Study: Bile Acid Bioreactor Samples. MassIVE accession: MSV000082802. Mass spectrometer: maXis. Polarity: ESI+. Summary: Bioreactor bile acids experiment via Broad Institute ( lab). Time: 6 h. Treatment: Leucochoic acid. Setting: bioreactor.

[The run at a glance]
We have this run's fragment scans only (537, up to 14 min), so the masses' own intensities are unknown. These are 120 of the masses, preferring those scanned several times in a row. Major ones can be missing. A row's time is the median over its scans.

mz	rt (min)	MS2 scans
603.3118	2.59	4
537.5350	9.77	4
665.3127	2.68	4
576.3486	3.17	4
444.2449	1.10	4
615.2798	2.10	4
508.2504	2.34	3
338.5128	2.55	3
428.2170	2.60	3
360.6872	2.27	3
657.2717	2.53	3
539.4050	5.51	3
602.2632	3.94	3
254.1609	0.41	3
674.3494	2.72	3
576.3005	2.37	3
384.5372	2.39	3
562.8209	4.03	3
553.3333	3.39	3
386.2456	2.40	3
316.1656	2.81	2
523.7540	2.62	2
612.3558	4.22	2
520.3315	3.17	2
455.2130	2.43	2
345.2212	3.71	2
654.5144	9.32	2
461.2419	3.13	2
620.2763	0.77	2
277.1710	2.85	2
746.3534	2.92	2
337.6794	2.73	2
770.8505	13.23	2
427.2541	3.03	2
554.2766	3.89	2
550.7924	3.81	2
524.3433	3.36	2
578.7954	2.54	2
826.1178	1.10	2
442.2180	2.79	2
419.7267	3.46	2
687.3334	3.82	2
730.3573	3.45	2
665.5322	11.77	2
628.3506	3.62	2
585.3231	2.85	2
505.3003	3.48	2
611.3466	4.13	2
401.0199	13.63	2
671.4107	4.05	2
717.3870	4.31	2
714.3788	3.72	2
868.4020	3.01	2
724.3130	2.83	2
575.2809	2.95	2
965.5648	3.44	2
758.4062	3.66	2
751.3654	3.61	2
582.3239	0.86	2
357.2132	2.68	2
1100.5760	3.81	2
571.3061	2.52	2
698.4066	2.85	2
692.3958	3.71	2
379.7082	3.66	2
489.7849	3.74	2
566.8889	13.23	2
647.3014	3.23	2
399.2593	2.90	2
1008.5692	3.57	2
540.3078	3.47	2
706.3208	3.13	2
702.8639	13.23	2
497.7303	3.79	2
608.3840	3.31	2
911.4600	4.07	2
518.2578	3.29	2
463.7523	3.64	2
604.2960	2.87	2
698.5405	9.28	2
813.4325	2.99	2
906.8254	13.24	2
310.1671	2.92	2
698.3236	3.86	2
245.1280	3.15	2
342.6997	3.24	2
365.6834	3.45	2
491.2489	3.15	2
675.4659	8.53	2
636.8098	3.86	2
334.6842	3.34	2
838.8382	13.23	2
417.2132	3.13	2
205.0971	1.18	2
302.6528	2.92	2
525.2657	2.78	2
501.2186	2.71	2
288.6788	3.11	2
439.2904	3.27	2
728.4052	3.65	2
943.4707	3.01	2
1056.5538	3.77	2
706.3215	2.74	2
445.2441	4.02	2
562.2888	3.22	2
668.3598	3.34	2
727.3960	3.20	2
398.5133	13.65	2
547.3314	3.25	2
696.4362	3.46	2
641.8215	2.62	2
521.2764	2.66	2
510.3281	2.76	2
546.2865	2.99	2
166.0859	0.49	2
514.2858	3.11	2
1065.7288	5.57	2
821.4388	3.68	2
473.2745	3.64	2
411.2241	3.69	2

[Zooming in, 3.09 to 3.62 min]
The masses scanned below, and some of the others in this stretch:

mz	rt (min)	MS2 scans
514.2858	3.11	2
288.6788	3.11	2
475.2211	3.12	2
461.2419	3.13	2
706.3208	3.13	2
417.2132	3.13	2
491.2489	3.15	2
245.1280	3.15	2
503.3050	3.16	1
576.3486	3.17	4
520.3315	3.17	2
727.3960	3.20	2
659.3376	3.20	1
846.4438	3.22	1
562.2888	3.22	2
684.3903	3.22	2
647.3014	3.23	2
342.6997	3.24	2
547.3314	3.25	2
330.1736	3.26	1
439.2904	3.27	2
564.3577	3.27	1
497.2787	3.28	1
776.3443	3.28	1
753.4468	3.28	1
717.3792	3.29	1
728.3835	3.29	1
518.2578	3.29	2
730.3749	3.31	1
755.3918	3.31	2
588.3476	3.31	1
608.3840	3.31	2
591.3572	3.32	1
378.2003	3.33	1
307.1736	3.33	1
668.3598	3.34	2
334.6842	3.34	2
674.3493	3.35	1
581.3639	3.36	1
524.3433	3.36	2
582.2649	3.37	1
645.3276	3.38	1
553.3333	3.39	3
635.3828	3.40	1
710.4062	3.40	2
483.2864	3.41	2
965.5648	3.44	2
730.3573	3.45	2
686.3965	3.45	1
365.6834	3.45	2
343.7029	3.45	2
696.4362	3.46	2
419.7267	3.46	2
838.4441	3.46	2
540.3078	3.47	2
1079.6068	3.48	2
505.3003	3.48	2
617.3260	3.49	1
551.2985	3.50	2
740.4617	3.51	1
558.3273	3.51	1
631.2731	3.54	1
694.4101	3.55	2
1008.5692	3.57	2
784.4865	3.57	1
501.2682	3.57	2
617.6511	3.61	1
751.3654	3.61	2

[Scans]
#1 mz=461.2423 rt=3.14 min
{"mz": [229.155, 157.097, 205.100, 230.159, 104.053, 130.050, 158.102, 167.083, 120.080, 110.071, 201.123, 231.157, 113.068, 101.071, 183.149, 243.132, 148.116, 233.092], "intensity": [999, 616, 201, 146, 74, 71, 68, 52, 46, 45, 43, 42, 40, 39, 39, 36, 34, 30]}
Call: Composition C20H37N4O6S+; not identified further. (p = 0.99). Likely class: Carboxylic acids and derivatives.
Peak assignments:
104.053 C4H10NS+
110.071 C5H8N3+
120.080 C8H10N+
130.050 C5H8NO3+
157.097 C7H13N2O2+
201.123 C9H17N2O3+
229.155 C11H21N2O3+

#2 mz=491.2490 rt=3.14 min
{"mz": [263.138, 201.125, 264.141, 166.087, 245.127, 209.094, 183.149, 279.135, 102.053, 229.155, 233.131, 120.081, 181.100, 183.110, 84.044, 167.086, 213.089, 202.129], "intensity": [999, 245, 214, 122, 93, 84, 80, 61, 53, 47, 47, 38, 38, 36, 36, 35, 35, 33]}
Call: C24H35N4O7+; most likely C24H34N4O7 as [M+H]+. No structure assigned. (p = 0.97). Likely class: Carboxylic acids and derivatives.
Possible structures for C24H34N4O7 [M+H]+ (probability):
CCC(C)C(NC(=O)C(N)CC(=O)O)C(=O)N1CCCC1C(=O)NC(Cc1ccccc1)C(=O)O 14%
CC(C)C(NC(=O)C(N)CCC(=O)O)C(=O)N1CCCC1C(=O)NC(Cc1ccccc1)C(=O)O (in silico) 12%
none of these 74%
Peak assignments:
166.087 C9H12NO2+
183.149 C10H19N2O+
229.155 C11H21N2O3+
263.138 C14H19N2O3+

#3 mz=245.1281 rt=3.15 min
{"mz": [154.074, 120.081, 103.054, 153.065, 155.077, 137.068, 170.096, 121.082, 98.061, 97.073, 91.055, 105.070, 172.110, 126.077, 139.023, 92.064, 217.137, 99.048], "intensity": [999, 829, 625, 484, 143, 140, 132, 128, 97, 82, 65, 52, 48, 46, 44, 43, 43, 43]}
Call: Composition C14H17N2O2+; not identified further. (p = 1.00). Likely class: Carboxylic acids and derivatives.
Peak assignments:
91.055 C7H7+
98.061 C5H8NO+
103.054 C8H7+
105.070 C8H9+
120.081 C8H10N+
153.065 C7H9N2O2+
170.096 C12H12N+
172.110 C12H14N+

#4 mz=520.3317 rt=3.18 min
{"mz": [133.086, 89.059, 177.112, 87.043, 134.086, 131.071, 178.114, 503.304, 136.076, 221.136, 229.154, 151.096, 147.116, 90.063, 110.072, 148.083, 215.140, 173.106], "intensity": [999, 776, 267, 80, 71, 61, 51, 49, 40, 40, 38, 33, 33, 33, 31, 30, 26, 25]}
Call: [M+NH4]+ of C22H46O12. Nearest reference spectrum undecaethylene glycol, C(COCCOCCOCCOCCOCCOCCO)OCCOCCOCCOCCO; the fit is partial, so an isomer is as likely. Compound class: Organic oxygen compounds > Organooxygen compounds.
Peak assignments:
87.043 C4H7O2+
89.059 C4H9O2+
131.071 C6H11O3+
133.086 C6H13O3+
177.112 C8H17O4+
221.136 C10H21O5+
503.304 C22H47O12+

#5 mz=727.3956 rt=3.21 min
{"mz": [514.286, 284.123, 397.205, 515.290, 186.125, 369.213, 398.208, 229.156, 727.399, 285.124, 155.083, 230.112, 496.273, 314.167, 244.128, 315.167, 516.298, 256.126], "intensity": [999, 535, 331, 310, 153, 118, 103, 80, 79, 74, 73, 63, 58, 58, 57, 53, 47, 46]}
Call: Ion formula probably C32H55N8O11+. (p = 0.88).
Peak assignments:
155.083 C7H11N2O2+
186.125 C8H16N3O2+
256.126 C6H18N5O6+
727.399 C32H55N8O11+ precursor

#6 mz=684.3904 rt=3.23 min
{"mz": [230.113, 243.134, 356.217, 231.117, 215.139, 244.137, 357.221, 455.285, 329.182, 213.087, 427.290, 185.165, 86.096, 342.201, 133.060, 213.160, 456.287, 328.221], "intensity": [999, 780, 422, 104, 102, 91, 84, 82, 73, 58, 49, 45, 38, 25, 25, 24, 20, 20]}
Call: C31H54N7O10+; most likely C31H53N7O10 as [M+H]+. No structure assigned. (p = 0.94). Likely class: Carboxylic acids and derivatives.
Peak assignments:
185.165 C10H21N2O+
215.139 C10H19N2O3+

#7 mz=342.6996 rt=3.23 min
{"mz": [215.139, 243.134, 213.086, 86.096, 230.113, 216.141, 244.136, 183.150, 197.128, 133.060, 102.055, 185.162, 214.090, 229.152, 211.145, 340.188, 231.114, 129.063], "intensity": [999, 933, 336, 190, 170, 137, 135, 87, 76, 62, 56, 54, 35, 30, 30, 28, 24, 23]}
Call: Small ions: 102.055 C4H8NO2+, 86.096 C5H12N+. No confident formula. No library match.

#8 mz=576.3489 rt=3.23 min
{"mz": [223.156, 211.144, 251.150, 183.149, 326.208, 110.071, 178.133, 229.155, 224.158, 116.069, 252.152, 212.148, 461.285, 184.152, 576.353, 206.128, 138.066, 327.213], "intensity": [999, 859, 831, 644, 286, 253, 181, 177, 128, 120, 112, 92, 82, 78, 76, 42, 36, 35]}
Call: C28H46N7O6+; most likely C28H45N7O6 as [M+H]+. No structure assigned. (p = 1.00). Likely class: Polypeptides.
Possible structures for C28H45N7O6 [M+H]+ (probability):
CC(C)CC(NC(=O)C1CCCN1C(=O)C(CC(C)C)NC(=O)C(N)Cc1cnc[nH]1)C(=O)N1CCCC1C(=O)O 13%
CCC(C)C(NC(=O)C1CCCN1C(=O)C(NC(=O)C(N)Cc1cnc[nH]1)C(C)CC)C(=O)N1CCCC1C(=O)O (in silico) 4%
CCC(C)C(NC(=O)C(N)Cc1cnc[nH]1)C(=O)N1CCCC1C(=O)NC(CC(C)C)C(=O)N1CCCC1C(=O)O (in silico) 3%
none of these 80%
Peak assignments:
110.071 C5H8N3+
178.133 C10H16N3+
183.149 C10H19N2O+
206.128 C11H16N3O+
211.144 C11H19N2O2+
229.155 C11H21N2O3+
576.353 C28H46N7O6+ precursor

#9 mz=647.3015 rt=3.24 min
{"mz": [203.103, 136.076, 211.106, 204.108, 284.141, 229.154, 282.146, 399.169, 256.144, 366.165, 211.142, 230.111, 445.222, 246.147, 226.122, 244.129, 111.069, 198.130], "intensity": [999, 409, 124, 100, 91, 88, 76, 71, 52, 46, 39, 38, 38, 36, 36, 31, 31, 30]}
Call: C30H43N6O10+; most likely C30H42N6O10 as [M+H]+. No structure assigned. (p = 0.94). Likely class: Polypeptides.
Possible structures for C30H42N6O10 [M+H]+ (probability):
CC(NC(=O)C(NC(=O)C1CCC(=O)N1)C(C)C)C(=O)NC(Cc1ccc(O)cc1)C(=O)N1CCCC1C(=O)NC(CO)C(=O)O (in silico) 17%
none of these 83%
Peak assignments:
136.076 C8H10NO+
211.106 C10H15N2O3+
229.154 C11H21N2O3+
256.144 C15H18N3O+

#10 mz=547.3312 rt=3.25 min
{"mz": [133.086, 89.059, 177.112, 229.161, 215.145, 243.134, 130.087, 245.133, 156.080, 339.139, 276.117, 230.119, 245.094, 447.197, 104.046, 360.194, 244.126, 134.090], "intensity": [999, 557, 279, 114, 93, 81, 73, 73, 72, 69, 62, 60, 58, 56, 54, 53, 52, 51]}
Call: Likely dodecaethylene glycol, OCCOCCOCCOCCOCCOCCOCCOCCOCCOCCOCCOCCO (C24H50O13, [M+H]+). (p = 0.82). Likely class: Organooxygen compounds.
Possible structures for C24H50O13 [M+H]+ (probability):
dodecaethylene glycol, OCCOCCOCCOCCOCCOCCOCCOCCOCCOCCOCCOCCO 82%
OCCOCCOCCOCCOCCOCCCCOCCOCCOCCOCCOCCOO 6%
none of these 12%
Peak assignments:
89.059 C4H9O2+ (piece *CCOCCO)
133.086 C6H13O3+ (piece *CCOCCOCCO)
177.112 C8H17O4+ (piece *CCOCCOCCOCCO)
215.145 C15H19O+
229.161 C16H21O+
245.094 C18H13O+
245.133 C19H17+

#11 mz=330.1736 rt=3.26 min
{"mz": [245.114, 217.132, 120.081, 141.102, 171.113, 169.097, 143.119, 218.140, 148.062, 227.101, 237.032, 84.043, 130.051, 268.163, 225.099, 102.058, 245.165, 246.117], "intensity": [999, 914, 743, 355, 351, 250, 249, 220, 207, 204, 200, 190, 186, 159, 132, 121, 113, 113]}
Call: No confident formula. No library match.

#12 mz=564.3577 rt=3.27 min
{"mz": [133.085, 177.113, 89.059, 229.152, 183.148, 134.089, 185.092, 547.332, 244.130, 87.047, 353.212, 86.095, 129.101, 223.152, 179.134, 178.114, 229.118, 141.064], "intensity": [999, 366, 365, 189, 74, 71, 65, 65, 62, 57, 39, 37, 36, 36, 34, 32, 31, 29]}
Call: Comes out with scan 10, and the two masses fit one molecule, C24H50O13, as [M+H]+ there and [M+NH4]+ here. Likely dodecaethylene glycol, OCCOCCOCCOCCOCCOCCOCCOCCOCCOCCOCCOCCO (C24H50O13, [M+NH4]+). (p = 0.90).
Possible structures for C24H50O13 [M+NH4]+ (probability):
dodecaethylene glycol, OCCOCCOCCOCCOCCOCCOCCOCCOCCOCCOCCOCCO 90%
none of these 10%
Peak assignments:
89.059 C4H9O2+ (piece *CCOCCO)
133.085 C6H13O3+ (piece *CCOCCOCCO)
177.113 C8H17O4+ (piece *CCOCCOCCOCCO)
547.332 C24H51O13+

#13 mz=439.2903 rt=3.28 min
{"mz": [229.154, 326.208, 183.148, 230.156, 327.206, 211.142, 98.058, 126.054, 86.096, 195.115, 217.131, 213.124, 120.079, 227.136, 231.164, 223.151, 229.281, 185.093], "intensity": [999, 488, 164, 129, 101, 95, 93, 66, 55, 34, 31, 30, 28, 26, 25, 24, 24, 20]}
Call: C22H39N4O5+; most likely C22H38N4O5 as [M+H]+. No structure assigned. (p = 0.97). Likely class: Polypeptides.
Possible structures for C22H38N4O5 [M+H]+ (probability):
CC(C)CC(N)C(=O)N1CCCC1C(=O)N1CCCC1C(=O)NC(CC(C)C)C(=O)O 13%
CCC(C)C(N)C(=O)N1CCCC1C(=O)N1CCCC1C(=O)NC(CC(C)C)C(=O)O (in silico) 6%
CCC(C)C(N)C(=O)N1CCCC1C(=O)N1CCCC1C(=O)NC(C(=O)O)C(C)CC (in silico) 5%
CCC(C)C(NC(=O)C1CCCN1C(=O)C1CCCN1C(=O)C(N)CC(C)C)C(=O)O (in silico) 4%
none of these 72%
Peak assignments:
86.096 C5H12N+
126.054 C6H8NO2+
183.148 C10H19N2O+
229.154 C11H21N2O3+

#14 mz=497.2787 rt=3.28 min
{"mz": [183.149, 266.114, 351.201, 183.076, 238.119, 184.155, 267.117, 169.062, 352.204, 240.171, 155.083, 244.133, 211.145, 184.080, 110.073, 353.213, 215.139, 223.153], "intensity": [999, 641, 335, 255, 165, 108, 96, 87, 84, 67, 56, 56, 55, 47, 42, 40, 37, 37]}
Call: C23H38N5O7+; most likely C23H37N5O7 as [M+H]+. No structure assigned. (p = 0.88) Likely class: Polypeptides. The selected precursor is its M+1 isotope peak.

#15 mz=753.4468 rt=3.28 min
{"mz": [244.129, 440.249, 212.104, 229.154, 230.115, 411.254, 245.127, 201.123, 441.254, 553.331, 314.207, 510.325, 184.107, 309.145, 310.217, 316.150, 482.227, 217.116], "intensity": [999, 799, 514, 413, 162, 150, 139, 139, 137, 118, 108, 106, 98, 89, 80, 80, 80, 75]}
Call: C35H61N8O10+; most likely C35H60N8O10 as [M+H]+. No structure assigned. (p = 0.79).
Peak assignments:
184.107 C8H14N3O2+
212.104 C9H14N3O3+
482.227 C21H32N5O8+

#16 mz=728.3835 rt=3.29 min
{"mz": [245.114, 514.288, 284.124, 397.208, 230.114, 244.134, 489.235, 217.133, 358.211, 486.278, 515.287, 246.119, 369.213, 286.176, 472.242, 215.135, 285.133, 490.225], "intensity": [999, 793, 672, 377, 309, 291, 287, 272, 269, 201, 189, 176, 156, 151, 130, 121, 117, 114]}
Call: Ion formula probably C32H54N7O12+. (p = 0.56).
Peak assignments:
217.133 C13H17N2O+

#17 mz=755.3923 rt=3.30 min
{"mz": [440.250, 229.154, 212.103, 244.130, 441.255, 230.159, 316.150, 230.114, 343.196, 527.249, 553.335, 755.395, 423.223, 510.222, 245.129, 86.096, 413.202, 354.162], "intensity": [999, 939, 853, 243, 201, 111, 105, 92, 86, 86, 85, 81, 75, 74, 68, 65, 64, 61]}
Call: C33H55N8O12+; most likely C33H54N8O12 as [M+H]+. No structure assigned. (p = 0.97).
Peak assignments:
86.096 C5H12N+
212.103 C9H14N3O3+
510.222 C22H32N5O9+
755.395 C33H55N8O12+ precursor

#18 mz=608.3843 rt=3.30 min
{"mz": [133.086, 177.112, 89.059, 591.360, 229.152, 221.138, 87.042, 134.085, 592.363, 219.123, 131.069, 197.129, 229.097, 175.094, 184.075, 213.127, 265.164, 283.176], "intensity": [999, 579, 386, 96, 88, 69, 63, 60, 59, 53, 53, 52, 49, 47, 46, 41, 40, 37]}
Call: HO-PEG13-OH, OCCOCCOCCOCCOCCOCCOCCOCCOCCOCCOCCOCCOCCO; C26H54O14, [M+NH4]+. No standard was run. (p = 0.92). Likely class: Organooxygen compounds.
Possible structures for C26H54O14 [M+NH4]+ (probability):
HO-PEG13-OH, OCCOCCOCCOCCOCCOCCOCCOCCOCCOCCOCCOCCOCCO 92%
none of these 8%
Peak assignments:
87.042 C4H7O2+
89.059 C4H9O2+ (piece *CCOCCO)
131.069 C6H11O3+
133.086 C6H13O3+ (piece *CCOCCOCCO)
177.112 C8H17O4+ (piece *CCOCCOCCOCCO)
184.075 C12H10NO+
213.127 C15H17O+
219.123 C10H19O5+
221.138 C10H21O5+ (piece *CCOCCOCCOCCOCCO)
265.164 C12H25O6+ (piece *CCOCCOCCOCCOCCOCCO)
591.360 C26H55O14+

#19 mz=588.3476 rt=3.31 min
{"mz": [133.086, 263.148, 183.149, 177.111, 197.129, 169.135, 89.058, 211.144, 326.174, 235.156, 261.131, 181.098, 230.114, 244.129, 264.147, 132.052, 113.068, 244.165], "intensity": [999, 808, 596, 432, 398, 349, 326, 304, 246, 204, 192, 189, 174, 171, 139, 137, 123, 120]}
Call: Small ions: 169.135 C9H17N2O+, 89.058 C4H9O2+. No confident formula. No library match.

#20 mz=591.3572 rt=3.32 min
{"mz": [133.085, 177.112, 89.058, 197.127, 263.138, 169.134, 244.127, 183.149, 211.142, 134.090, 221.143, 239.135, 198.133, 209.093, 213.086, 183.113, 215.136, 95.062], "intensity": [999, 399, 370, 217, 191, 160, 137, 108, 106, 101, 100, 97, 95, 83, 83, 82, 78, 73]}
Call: Appears at about the same time as scan 18, and the two masses fit one molecule, C26H54O14, as [M+NH4]+ there and [M+H]+ here. Likely HO-PEG13-OH, OCCOCCOCCOCCOCCOCCOCCOCCOCCOCCOCCOCCOCCO (C26H54O14, [M+H]+). (p = 0.85). Likely class: Organooxygen compounds.
Possible structures for C26H54O14 [M+H]+ (probability):
HO-PEG13-OH, OCCOCCOCCOCCOCCOCCOCCOCCOCCOCCOCCOCCOCCO 85%
none of these 15%
Peak assignments:
89.058 C4H9O2+ (piece *CCOCCO)
133.085 C6H13O3+ (piece *CCOCCOCCO)
177.112 C8H17O4+ (piece *CCOCCOCCOCCO)

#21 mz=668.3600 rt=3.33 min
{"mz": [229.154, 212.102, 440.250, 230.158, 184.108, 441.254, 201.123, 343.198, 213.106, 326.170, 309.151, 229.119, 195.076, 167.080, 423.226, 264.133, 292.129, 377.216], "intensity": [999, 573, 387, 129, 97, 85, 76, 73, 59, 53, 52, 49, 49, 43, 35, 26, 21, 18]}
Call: C30H50N7O10+; most likely C30H49N7O10 as [M+H]+. No structure assigned. (p = 1.00). Likely class: Peptidomimetics.
Peak assignments:
184.108 C8H14N3O2+
195.076 C9H11N2O3+
201.123 C9H17N2O3+
212.102 C9H14N3O3+
229.154 C11H21N2O3+

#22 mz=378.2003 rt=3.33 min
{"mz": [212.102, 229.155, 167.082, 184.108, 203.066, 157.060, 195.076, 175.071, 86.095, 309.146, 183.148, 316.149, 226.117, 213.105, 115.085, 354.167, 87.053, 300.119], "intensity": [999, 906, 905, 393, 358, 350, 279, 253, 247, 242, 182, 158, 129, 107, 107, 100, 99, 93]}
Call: Probably not a sample metabolite as such: magnesium adduct ion, MgC18H30N2O5+. (p = 0.60)

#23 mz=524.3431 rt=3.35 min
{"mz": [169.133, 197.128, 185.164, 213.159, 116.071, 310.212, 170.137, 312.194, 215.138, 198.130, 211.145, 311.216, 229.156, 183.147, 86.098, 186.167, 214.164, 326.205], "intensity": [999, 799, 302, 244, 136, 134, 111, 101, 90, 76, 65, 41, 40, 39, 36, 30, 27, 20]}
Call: C26H46N5O6+; most likely C26H45N5O6 as [M+H]+. No structure assigned. (p = 1.00).
Possible structures for C26H45N5O6 [M+H]+ (probability):
CC(C)CC(NC(=O)C(N)C(C)C)C(=O)N1CCCC1C(=O)NC(C(=O)N1CCCC1C(=O)O)C(C)C 45%
CCC(C)C(NC(=O)C(N)C(C)C)C(=O)N1CCCC1C(=O)NC(C(=O)N1CCCC1C(=O)O)C(C)C (in silico) 5%
none of these 50%
Peak assignments:
116.071 C5H10NO2+
169.133 C9H17N2O+
185.164 C10H21N2O+
197.128 C10H17N2O2+
211.145 C11H19N2O2+
213.159 C11H21N2O2+
215.138 C10H19N2O3+
310.212 C16H28N3O3+
312.194 C15H26N3O4+

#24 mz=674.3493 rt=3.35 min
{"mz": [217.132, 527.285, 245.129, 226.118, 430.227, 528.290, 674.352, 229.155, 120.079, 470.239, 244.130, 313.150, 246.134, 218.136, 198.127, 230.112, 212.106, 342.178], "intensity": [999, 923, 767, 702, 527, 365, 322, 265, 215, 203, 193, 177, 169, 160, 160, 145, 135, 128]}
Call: [M+H]+ of C32H47N7O9; probably CC(C)C(NC(=O)C(CO)NC(=O)C(CCC(N)=O)NC(=O)C1CCCN1C(=O)C1CCCN1C(=O)C(N)Cc1ccccc1)C(=O)O or a near isomer. (p = 0.72). Likely class: Polypeptides.
Peak assignments:
120.079 C8H10N+
198.127 C14H16N+
212.106 C14H14NO+
217.132 C13H17N2O+
226.118 C10H16N3O3+
229.155 C11H21N2O3+
245.129 C14H17N2O2+
674.352 C32H48N7O9+ precursor

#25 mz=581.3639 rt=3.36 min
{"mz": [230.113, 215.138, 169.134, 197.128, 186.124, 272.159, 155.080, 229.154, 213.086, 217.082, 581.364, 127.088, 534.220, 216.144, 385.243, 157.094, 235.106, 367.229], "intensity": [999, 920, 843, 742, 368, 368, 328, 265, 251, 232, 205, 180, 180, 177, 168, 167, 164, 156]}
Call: [M+H]+ of C28H48N6O7; a weak lead is CC(C)CC(NC(=O)C(NC(=O)C1CCCN1)C(C)C)C(=O)NCC(=O)N1CCCC1C(=O)NC(C(=O)O)C(C)C or something close to it. (p = 0.51).
Possible structures for C28H48N6O7 [M+H]+ (probability):
CC(C)CC(NC(=O)C(NC(=O)C1CCCN1)C(C)C)C(=O)NCC(=O)N1CCCC1C(=O)NC(C(=O)O)C(C)C 41%
none of these 59%
Peak assignments:
127.088 C6H11N2O+
169.134 C9H17N2O+
186.124 C8H16N3O2+
197.128 C10H17N2O2+
213.086 C9H13N2O4+
215.138 C10H19N2O3+
229.154 C11H21N2O3+
230.113 C9H16N3O4+
367.229 C13H31N6O6+
581.364 C28H49N6O7+ precursor

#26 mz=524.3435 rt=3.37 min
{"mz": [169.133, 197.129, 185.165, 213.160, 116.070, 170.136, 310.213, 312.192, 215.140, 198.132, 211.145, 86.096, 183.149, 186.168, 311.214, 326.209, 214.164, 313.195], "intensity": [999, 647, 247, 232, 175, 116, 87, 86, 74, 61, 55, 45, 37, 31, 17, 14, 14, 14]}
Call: C26H46N5O6+; most likely C26H45N5O6 as [M+H]+. No structure assigned. (p = 1.00). Likely class: Polypeptides.
Possible structures for C26H45N5O6 [M+H]+ (probability):
CC(C)CC(NC(=O)C(N)C(C)C)C(=O)N1CCCC1C(=O)NC(C(=O)N1CCCC1C(=O)O)C(C)C 45%
CCC(C)C(NC(=O)C(N)C(C)C)C(=O)N1CCCC1C(=O)NC(C(=O)N1CCCC1C(=O)O)C(C)C (in silico) 5%
none of these 50%
Peak assignments:
86.096 C5H12N+
116.070 C5H10NO2+
169.133 C9H17N2O+
185.165 C10H21N2O+
197.129 C10H17N2O2+
211.145 C11H19N2O2+
213.160 C11H21N2O2+
215.140 C10H19N2O3+
310.213 C16H28N3O3+
312.192 C15H26N3O4+

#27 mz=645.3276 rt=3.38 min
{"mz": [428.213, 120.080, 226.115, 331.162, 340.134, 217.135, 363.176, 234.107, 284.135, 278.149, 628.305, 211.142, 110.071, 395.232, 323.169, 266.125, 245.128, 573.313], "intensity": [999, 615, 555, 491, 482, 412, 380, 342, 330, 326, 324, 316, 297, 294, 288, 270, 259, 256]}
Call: Mass differences fit NH3 to 628.305. Candidate ion formulas, none certain: C36H45N4O7+ 0.16. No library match.

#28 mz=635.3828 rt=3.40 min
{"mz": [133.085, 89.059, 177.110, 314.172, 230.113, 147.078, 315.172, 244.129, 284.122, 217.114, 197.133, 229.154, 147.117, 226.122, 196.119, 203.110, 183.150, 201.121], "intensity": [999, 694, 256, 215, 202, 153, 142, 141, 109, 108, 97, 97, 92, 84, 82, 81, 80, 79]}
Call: Likely HO-PEG14-OH, OCCOCCOCCOCCOCCOCCOCCOCCOCCOCCOCCOCCOCCOCCO (C28H58O15, [M+H]+). (p = 0.84).
Possible structures for C28H58O15 [M+H]+ (probability):
HO-PEG14-OH, OCCOCCOCCOCCOCCOCCOCCOCCOCCOCCOCCOCCOCCOCCO 84%
none of these 16%
Peak assignments:
89.059 C4H9O2+ (piece *CCOCCO)
133.085 C6H13O3+ (piece *CCOCCOCCO)
147.117 C11H15+
197.133 C15H17+
315.172 C23H23O+

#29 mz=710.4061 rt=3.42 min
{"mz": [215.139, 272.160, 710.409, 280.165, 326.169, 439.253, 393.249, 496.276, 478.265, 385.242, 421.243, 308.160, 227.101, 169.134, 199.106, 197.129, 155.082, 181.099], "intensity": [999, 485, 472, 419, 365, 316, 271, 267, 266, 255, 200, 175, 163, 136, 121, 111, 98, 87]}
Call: [M+H]+ of C33H55N7O10; a weak lead is CC(C)CC(NC(=O)C(NC(=O)C1CCCN1C(=O)C(N)CCC(=O)O)C(C)C)C(=O)NCC(=O)N1CCCC1C(=O)NC(C(=O)O)C(C)C or something close to it. (p = 0.66). Likely class: Polypeptides.
Peak assignments:
155.082 C7H11N2O2+
169.134 C9H17N2O+
181.099 C14H13+
197.129 C10H17N2O2+
215.139 C10H19N2O3+
710.409 C33H56N7O10+ precursor

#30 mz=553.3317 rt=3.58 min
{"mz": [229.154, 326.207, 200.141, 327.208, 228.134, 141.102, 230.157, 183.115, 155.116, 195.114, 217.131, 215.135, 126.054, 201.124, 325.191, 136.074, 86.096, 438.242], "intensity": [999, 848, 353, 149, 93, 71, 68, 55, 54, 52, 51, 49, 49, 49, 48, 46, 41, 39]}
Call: C26H45N6O7+; most likely C26H44N6O7 as [M+H]+. No structure assigned. (p = 0.96).
Peak assignments:
86.096 C5H12N+
126.054 C6H8NO2+
141.102 C7H13N2O+
183.115 C14H15+
201.124 C9H17N2O3+
228.134 C10H18N3O3+
229.154 C11H21N2O3+

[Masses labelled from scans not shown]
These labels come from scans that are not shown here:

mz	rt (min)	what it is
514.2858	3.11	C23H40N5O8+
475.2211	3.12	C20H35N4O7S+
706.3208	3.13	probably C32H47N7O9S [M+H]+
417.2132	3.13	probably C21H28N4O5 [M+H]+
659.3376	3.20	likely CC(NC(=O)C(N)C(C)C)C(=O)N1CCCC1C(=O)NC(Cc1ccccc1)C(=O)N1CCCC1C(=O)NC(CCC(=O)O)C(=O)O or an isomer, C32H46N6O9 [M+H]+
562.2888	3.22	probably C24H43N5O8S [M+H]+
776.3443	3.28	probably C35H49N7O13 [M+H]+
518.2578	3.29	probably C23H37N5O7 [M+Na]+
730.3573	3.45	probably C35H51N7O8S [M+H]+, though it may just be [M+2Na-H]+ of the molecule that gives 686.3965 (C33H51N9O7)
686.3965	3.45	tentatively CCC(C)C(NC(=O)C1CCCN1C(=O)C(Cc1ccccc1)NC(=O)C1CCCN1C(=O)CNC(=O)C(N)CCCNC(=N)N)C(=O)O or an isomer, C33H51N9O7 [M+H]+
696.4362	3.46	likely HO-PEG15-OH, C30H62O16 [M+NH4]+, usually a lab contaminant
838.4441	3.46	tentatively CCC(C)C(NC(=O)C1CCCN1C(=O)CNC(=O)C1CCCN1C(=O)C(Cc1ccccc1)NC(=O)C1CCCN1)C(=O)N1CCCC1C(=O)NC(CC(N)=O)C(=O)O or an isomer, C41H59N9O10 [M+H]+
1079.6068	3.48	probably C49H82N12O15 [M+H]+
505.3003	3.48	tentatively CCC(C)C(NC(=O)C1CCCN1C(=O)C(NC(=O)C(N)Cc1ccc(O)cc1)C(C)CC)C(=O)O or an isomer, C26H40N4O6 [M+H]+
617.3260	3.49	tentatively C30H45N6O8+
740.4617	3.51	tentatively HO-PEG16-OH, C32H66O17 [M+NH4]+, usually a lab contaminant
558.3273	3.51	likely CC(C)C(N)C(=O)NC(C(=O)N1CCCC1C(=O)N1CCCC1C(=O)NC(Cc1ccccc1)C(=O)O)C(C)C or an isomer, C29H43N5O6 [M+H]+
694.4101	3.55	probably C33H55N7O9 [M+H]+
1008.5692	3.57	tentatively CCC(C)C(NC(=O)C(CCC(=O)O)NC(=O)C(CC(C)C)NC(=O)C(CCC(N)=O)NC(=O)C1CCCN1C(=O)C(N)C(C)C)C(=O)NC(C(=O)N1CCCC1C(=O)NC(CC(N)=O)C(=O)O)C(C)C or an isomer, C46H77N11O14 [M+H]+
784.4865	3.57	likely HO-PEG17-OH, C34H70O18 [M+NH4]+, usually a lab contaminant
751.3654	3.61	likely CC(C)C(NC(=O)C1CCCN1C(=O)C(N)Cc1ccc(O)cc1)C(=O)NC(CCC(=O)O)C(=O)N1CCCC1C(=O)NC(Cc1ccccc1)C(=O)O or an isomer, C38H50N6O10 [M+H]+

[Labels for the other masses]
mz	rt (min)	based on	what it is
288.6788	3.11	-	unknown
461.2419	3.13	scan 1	C20H37N4O6S+
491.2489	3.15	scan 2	probably C24H34N4O7 [M+H]+
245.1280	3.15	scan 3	C14H17N2O2+
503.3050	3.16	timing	probably [M+H]+ of the molecule that gives 520.3315 (tentatively undecaethylene glycol or an isomer), usually a lab contaminant
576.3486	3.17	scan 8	probably C28H45N7O6 [M+H]+
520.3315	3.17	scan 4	tentatively undecaethylene glycol or an isomer, C22H46O12 [M+NH4]+, usually a lab contaminant
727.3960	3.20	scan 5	tentatively C32H55N8O11+
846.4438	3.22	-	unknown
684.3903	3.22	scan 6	probably C31H53N7O10 [M+H]+
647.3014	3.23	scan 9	probably C30H42N6O10 [M+H]+
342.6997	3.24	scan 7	unknown
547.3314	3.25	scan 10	likely dodecaethylene glycol, C24H50O13 [M+H]+, usually a lab contaminant
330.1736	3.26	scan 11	unknown
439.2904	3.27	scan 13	probably C22H38N4O5 [M+H]+
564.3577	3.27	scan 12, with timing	probably [M+NH4]+ of the molecule that gives 547.3314 (likely dodecaethylene glycol), usually a lab contaminant
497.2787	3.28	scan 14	perhaps an isotope peak of C23H38N5O7+
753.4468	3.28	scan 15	probably C35H60N8O10 [M+H]+
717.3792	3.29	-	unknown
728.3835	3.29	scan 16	tentatively C32H54N7O12+
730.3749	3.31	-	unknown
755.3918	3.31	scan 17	probably C33H54N8O12 [M+H]+
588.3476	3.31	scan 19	unknown
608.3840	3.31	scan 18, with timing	probably [M+NH4]+ of the molecule that gives 591.3572 (likely HO-PEG13-OH), usually a lab contaminant
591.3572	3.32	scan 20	likely HO-PEG13-OH, C26H54O14 [M+H]+, usually a lab contaminant
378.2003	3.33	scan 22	probably a magnesium adduct ion
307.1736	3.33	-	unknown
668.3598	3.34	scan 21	probably C30H49N7O10 [M+H]+
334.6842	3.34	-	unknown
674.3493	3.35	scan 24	likely CC(C)C(NC(=O)C(CO)NC(=O)C(CCC(N)=O)NC(=O)C1CCCN1C(=O)C1CCCN1C(=O)C(N)Cc1ccccc1)C(=O)O or an isomer, C32H47N7O9 [M+H]+
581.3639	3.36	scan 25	tentatively CC(C)CC(NC(=O)C(NC(=O)C1CCCN1)C(C)C)C(=O)NCC(=O)N1CCCC1C(=O)NC(C(=O)O)C(C)C or an isomer, C28H48N6O7 [M+H]+
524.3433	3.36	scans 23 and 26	probably C26H45N5O6 [M+H]+
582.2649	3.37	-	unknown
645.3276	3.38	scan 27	unknown
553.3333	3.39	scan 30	probably C26H44N6O7 [M+H]+
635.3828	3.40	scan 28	likely HO-PEG14-OH, C28H58O15 [M+H]+, usually a lab contaminant
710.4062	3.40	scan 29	tentatively CC(C)CC(NC(=O)C(NC(=O)C1CCCN1C(=O)C(N)CCC(=O)O)C(C)C)C(=O)NCC(=O)N1CCCC1C(=O)NC(C(=O)O)C(C)C or an isomer, C33H55N7O10 [M+H]+
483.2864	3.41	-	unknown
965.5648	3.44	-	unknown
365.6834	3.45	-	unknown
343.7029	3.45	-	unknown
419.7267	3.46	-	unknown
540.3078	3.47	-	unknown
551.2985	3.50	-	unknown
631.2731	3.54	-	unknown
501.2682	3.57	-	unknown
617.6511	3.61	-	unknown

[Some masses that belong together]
- At 3.17 min, 2 masses probably come from one molecule, tentatively undecaethylene glycol or an isomer (C22H46O12), usually a lab contaminant: 520.3315 [M+NH4]+ and 503.3050 [M+H]+.
- At 3.25 min, 2 masses probably come from one molecule, likely dodecaethylene glycol (C24H50O13), usually a lab contaminant: 547.3314 [M+H]+ and 564.3577 [M+NH4]+.
- At 3.32 min, 2 masses probably come from one molecule, likely HO-PEG13-OH (C26H54O14), usually a lab contaminant: 591.3572 [M+H]+ and 608.3840 [M+NH4]+.